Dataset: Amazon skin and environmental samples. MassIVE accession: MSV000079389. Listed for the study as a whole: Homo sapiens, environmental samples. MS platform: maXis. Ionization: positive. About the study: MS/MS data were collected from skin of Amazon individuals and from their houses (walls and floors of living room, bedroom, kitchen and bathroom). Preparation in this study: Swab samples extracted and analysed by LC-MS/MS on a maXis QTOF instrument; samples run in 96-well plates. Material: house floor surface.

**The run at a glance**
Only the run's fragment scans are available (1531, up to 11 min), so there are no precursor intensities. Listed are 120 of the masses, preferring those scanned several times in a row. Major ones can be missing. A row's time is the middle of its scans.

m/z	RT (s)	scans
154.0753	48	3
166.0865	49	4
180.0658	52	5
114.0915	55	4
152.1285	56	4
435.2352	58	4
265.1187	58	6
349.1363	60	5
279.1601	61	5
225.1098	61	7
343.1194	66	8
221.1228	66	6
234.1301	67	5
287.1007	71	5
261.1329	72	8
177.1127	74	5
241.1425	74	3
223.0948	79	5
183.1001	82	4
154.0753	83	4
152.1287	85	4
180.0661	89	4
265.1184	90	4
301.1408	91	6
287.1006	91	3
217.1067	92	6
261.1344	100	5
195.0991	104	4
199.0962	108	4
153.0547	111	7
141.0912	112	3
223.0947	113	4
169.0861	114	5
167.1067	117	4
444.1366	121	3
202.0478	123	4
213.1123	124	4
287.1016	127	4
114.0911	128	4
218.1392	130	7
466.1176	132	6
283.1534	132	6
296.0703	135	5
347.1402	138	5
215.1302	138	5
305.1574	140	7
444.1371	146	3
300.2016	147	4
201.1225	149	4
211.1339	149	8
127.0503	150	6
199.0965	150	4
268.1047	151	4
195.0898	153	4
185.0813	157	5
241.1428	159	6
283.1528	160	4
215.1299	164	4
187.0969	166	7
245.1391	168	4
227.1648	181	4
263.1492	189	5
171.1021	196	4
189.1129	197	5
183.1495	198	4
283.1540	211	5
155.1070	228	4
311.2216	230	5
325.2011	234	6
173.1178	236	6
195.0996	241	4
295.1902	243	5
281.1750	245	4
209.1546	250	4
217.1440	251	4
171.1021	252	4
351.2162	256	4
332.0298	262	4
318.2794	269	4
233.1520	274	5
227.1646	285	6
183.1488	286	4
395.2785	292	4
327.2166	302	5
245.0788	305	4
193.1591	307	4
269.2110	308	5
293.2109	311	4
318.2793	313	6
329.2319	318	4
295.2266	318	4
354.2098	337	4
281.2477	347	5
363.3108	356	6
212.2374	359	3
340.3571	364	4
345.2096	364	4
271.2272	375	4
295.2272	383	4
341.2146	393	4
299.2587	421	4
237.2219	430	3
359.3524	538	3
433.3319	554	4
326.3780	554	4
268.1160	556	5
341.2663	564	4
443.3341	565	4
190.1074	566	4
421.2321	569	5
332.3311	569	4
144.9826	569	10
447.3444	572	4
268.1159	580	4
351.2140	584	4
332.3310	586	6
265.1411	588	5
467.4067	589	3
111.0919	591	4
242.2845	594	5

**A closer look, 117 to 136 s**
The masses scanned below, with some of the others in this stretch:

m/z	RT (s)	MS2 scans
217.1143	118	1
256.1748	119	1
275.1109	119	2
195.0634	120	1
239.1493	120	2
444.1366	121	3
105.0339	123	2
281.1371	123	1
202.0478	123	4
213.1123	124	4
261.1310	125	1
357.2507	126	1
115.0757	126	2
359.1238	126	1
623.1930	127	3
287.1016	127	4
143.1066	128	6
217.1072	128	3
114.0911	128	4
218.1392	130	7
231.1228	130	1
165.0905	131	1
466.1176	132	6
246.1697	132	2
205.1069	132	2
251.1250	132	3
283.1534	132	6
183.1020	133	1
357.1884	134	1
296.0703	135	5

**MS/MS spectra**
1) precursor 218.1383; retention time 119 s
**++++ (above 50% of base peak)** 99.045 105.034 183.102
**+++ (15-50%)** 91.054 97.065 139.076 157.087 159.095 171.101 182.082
Best ion formula, uncertain: C10H20NO4+. Some main peaks are unassigned, so the spectrum may be mixed.

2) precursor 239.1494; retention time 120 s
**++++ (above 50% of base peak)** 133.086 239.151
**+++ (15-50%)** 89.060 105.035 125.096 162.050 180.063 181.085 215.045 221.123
By mass alone: 89.060 C4H9O2+. Possible markers: 89.060 (polyethylene glycol unit). Formula: undetermined. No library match.

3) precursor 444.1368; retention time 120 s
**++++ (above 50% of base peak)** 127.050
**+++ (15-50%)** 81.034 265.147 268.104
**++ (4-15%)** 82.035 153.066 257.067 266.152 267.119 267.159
Ion C16H22N5O10+, likely [M+H]+ of C16H21N5O10; structure open.
Peak formulas, by exact mass: m/z 81.034 C5H5O+ | m/z 127.050 C5H7N2O2+ | m/z 153.066 C7H9N2O2+ | m/z 257.067 C11H13O7+ (loss of C5H9N5O3) | m/z 267.159 C13H21N3O3+• | m/z 268.104 C10H14N5O4+ (loss of C6H8O6)
Possible structures for C16H21N5O10 [M+H]+ (probability): Cc1cn(C2CC(N=[N+]=[N-])C(COC3OC(C(=O)O)C(O)C(O)C3O)O2)c(=O)[nH]c1=O 38% | Cc1cn(C2CC(N=[N+]=[N-])C(COC(=O)C(O)C(O)C(O)C(O)C=O)O2)c(=O)[nH]c1=O 12% | Cc1cn(C2CC(N=[N+]=[N-])C(C(O)C3OC(C(=O)O)C(O)C(O)C3O)O2)c(=O)[nH]c1=O 4% | Cc1cn(C2CC(N=[N+]=[N-])C(CO)O2)c(=O)n(C2OC(C(=O)O)C(O)C(O)C2O)c1=O (in silico) 3% | none of these 43%

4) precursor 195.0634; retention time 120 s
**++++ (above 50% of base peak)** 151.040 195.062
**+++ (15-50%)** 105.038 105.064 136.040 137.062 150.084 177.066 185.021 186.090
Best ion formula, uncertain: C8H12NaO4+. Another ion of the same compound would help confirm this. Some main peaks are unassigned, so the spectrum may be mixed.

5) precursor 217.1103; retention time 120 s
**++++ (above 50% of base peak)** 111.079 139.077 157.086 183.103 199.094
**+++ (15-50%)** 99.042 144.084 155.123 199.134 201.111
Formula: undetermined. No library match.

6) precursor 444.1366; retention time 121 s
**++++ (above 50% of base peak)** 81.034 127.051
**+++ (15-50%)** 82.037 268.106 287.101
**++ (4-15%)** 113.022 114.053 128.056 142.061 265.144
Best ion formula, uncertain: C16H22N5O10+.
Peak formulas, by exact mass: m/z 81.034 C5H5O+ | m/z 127.051 C5H7N2O2+ | m/z 142.061 C5H8N3O2+ | m/z 268.106 C12H16N2O5+•
Possible structures for C16H21N5O10 [M+H]+ (probability): Cc1cn(C2CC(N=[N+]=[N-])C(COC3OC(C(=O)O)C(O)C(O)C3O)O2)c(=O)[nH]c1=O 29% | Cc1cn(C2CC(N=[N+]=[N-])C(COC(=O)C(O)C(O)C(O)C(O)C=O)O2)c(=O)[nH]c1=O 10% | Cc1cn(C2CC(N=[N+]=[N-])C(C(O)C3OC(C(=O)O)C(O)C(O)C3O)O2)c(=O)[nH]c1=O 5% | Cc1cn(C2CC(N=[N+]=[N-])C(CO)O2)c(=O)n(C2OC(C(=O)O)C(O)C(O)C2O)c1=O (in silico) 3% | none of these 53%

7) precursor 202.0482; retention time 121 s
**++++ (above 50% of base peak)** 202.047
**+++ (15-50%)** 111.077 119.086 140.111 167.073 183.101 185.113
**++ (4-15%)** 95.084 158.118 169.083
Best ion formula, uncertain: C9H9NNaO3+. Another ion of the same compound would help confirm this. Some main peaks are unassigned, so the spectrum may be mixed.

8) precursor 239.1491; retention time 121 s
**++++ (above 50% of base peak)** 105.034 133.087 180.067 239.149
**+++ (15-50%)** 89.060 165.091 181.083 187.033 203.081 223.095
Best ion formula, uncertain: C10H23O6+. Some main peaks are unassigned, so the spectrum may be mixed.

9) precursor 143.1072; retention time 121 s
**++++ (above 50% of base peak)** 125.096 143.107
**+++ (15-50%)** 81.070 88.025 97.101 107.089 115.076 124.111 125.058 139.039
Ion formula C8H15O2+; adduct and structure open. This scan alone may not settle the call.

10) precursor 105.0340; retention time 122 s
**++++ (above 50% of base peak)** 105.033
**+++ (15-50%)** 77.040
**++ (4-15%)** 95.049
Best ion formula, uncertain: C7H5O+. Possibly formed in the source.
Peak formulas, by exact mass: m/z 77.040 C6H5+ (loss of CO) | m/z 105.033 precursor

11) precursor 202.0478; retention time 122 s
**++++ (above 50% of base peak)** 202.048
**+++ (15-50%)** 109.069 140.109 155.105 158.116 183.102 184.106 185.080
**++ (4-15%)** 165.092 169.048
Best ion formula, uncertain: C9H9NNaO3+. Another ion of the same compound would help confirm this. Some main peaks are unassigned, so the spectrum may be mixed.

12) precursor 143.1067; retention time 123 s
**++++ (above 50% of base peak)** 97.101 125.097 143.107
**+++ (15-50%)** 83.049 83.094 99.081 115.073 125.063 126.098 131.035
Ion formula C8H15O2+; adduct and structure open.

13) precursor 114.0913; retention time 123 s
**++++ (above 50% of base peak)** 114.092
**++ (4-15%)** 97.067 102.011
Ion formula C6H12NO+; adduct and structure open. This scan alone may not settle the call.

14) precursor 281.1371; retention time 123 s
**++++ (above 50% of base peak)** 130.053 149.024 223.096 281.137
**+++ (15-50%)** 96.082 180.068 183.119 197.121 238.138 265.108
Best ion formula, uncertain: C15H21O5+. This scan alone may not settle the call. Some main peaks are unassigned, so the spectrum may be mixed.

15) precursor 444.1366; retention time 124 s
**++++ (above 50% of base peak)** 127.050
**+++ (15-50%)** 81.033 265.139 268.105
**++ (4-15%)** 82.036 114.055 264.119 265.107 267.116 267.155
Best ion formula, uncertain: C16H22N5O10+.
Peak formulas, by exact mass: m/z 81.033 C5H5O+ | m/z 114.055 C5H8NO2+ | m/z 127.050 C5H7N2O2+ | m/z 264.119 C9H18N3O6+ (loss of C7H4N2O4) | m/z 268.105 C10H14N5O4+ (loss of C6H8O6)
Possible structures for C16H21N5O10 [M+H]+ (probability): Cc1cn(C2CC(N=[N+]=[N-])C(COC3OC(C(=O)O)C(O)C(O)C3O)O2)c(=O)[nH]c1=O 38% | Cc1cn(C2CC(N=[N+]=[N-])C(COC(=O)C(O)C(O)C(O)C(O)C=O)O2)c(=O)[nH]c1=O 7% | Cc1cn(C2CC(N=[N+]=[N-])C(C(O)C3OC(C(=O)O)C(O)C(O)C3O)O2)c(=O)[nH]c1=O 4% | Cc1cn(C2CC(N=[N+]=[N-])C(CO)O2)c(=O)n(C2OC(C(=O)O)C(O)C(O)C2O)c1=O (in silico) 3% | none of these 48%

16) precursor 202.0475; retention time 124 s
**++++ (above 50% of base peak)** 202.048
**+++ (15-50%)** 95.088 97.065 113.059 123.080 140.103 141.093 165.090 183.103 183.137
Best ion formula, uncertain: C9H9NNaO3+. Another ion of the same compound would help confirm this. Some main peaks are unassigned, so the spectrum may be mixed.

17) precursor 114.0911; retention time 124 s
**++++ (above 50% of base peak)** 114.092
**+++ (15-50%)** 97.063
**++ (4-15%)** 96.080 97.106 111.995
Ion C6H12NO+, likely [M+H]+ of C6H11NO; structure open.

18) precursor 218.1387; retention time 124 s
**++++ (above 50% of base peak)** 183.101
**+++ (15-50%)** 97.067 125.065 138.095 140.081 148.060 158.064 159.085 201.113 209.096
Ion formula C10H20NO4+; adduct and structure open. Some main peaks are unassigned, so the spectrum may be mixed.

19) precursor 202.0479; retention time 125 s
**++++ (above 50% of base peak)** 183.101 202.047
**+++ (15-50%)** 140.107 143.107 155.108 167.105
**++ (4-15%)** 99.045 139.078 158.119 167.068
Best ion formula, uncertain: C9H9NNaO3+. Another ion of the same compound would help confirm this. Some main peaks are unassigned, so the spectrum may be mixed.

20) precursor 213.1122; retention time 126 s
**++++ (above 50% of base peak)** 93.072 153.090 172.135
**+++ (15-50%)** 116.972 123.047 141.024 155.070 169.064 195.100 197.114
Mass differences fit C2H4O2 to 153.090. Formula: undetermined. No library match.

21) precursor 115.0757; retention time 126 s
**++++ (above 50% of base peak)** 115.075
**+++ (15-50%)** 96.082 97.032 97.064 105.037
Ion C6H11O2+, likely [M+H]+ of C6H10O2; structure open.

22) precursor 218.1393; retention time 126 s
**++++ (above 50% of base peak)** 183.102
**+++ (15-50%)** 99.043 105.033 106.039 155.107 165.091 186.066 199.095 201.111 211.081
Ion formula C10H20NO4+; adduct and structure open. Some main peaks are unassigned, so the spectrum may be mixed.

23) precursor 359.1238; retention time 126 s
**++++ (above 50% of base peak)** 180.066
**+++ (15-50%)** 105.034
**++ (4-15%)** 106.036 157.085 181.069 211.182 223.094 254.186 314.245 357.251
Ion formula C18H19N2O6+; adduct and structure open.
Peak formulas, by exact mass: m/z 105.034 C7H5O+ | m/z 180.066 C9H10NO3+ (loss of C9H9NO3)

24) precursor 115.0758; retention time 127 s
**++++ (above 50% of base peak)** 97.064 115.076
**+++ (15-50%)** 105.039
Ion C6H11O2+, likely [M+H]+ of C6H10O2; structure open. This scan alone may not settle the call.
Peak formulas, by exact mass: m/z 97.064 C6H9O+ (loss of H2O) | m/z 115.076 precursor
Possible structures for C6H10O2 [M+H]+ (probability): 2-Hexenoic acid, CCCC=CC(=O)O 23% | 3-methyl-4-pentenoic acid, C=CC(C)CC(=O)O 5% | none of these 72%

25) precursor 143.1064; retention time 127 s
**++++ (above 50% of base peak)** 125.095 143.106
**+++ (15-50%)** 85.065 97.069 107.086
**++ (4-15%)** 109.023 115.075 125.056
Ion formula C8H15O2+; adduct and structure open. This scan alone may not settle the call.

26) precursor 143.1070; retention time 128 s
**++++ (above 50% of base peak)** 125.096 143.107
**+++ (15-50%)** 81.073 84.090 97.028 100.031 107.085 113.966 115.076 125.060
Ion C8H15O2+, likely [M+H]+ of C8H14O2; structure open.
Peak formulas, by exact mass: m/z 107.085 C8H11+ (loss of 2 H2O) | m/z 115.076 C6H11O2+ (loss of C2H4) | m/z 125.096 C8H13O+ (loss of H2O) | m/z 143.107 precursor

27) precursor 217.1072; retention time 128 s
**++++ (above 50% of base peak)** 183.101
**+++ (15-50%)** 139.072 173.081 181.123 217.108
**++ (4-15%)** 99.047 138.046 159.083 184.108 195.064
Best ion formula, uncertain: C10H17O5+.

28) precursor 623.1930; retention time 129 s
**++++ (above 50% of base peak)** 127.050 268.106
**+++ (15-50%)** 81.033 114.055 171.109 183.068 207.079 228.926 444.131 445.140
By mass alone: 114.055 C5H8NO2+. Formula: undetermined. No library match.

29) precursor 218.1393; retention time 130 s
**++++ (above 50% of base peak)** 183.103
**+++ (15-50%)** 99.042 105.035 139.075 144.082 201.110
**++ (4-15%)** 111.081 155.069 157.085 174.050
Ion formula C10H20NO4+; adduct and structure open. This scan alone may not settle the call.

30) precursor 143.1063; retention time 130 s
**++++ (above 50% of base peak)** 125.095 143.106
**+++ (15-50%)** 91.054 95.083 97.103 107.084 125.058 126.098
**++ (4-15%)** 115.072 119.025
Ion C8H15O2+, likely [M+H]+ of C8H14O2; structure open.

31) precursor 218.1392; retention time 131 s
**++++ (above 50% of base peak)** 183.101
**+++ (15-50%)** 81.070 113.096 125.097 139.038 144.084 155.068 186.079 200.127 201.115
Ion formula C10H20NO4+; adduct and structure open.

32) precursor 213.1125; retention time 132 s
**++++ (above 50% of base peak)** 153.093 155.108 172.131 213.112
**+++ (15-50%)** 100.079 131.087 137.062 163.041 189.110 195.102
Best ion formula, uncertain: C11H17O4+. Some main peaks are unassigned, so the spectrum may be mixed.

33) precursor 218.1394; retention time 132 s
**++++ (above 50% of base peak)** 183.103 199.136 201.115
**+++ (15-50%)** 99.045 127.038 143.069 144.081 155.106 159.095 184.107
Ion formula C10H20NO4+; adduct and structure open.

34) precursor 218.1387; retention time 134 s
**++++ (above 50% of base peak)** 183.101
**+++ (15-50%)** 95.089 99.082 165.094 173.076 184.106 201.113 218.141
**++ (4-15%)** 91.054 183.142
Ion formula C10H20NO4+; adduct and structure open. Some main peaks are unassigned, so the spectrum may be mixed.

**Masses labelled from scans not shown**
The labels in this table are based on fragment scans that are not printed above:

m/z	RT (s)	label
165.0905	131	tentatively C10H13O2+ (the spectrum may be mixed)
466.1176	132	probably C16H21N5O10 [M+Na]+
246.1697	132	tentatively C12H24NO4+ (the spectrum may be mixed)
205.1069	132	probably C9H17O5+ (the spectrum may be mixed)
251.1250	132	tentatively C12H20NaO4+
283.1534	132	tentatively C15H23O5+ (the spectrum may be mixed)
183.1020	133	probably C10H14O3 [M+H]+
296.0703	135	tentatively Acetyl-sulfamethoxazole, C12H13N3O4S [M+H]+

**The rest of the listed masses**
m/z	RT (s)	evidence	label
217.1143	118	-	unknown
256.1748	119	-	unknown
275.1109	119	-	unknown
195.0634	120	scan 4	tentatively C8H12NaO4+ (the spectrum may be mixed)
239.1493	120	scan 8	tentatively C10H23O6+ (the spectrum may be mixed)
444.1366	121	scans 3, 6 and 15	probably C16H21N5O10 [M+H]+
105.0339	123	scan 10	tentatively C7H5O+
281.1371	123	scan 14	tentatively C15H21O5+ (the spectrum may be mixed)
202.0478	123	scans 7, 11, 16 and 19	tentatively C9H9NNaO3+ (the spectrum may be mixed)
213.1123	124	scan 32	tentatively C11H17O4+ (the spectrum may be mixed)
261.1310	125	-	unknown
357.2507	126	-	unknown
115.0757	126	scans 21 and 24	probably C6H10O2 [M+H]+
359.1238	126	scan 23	C18H19N2O6+
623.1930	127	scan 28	unknown
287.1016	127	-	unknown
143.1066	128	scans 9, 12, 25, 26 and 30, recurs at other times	probably C8H14O2 [M+H]+ (perhaps background, or a peak's tail)
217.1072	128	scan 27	tentatively C10H17O5+
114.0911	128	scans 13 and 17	probably C6H11NO [M+H]+
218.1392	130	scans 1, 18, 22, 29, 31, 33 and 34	tentatively C10H20NO4+ (the spectrum may be mixed)
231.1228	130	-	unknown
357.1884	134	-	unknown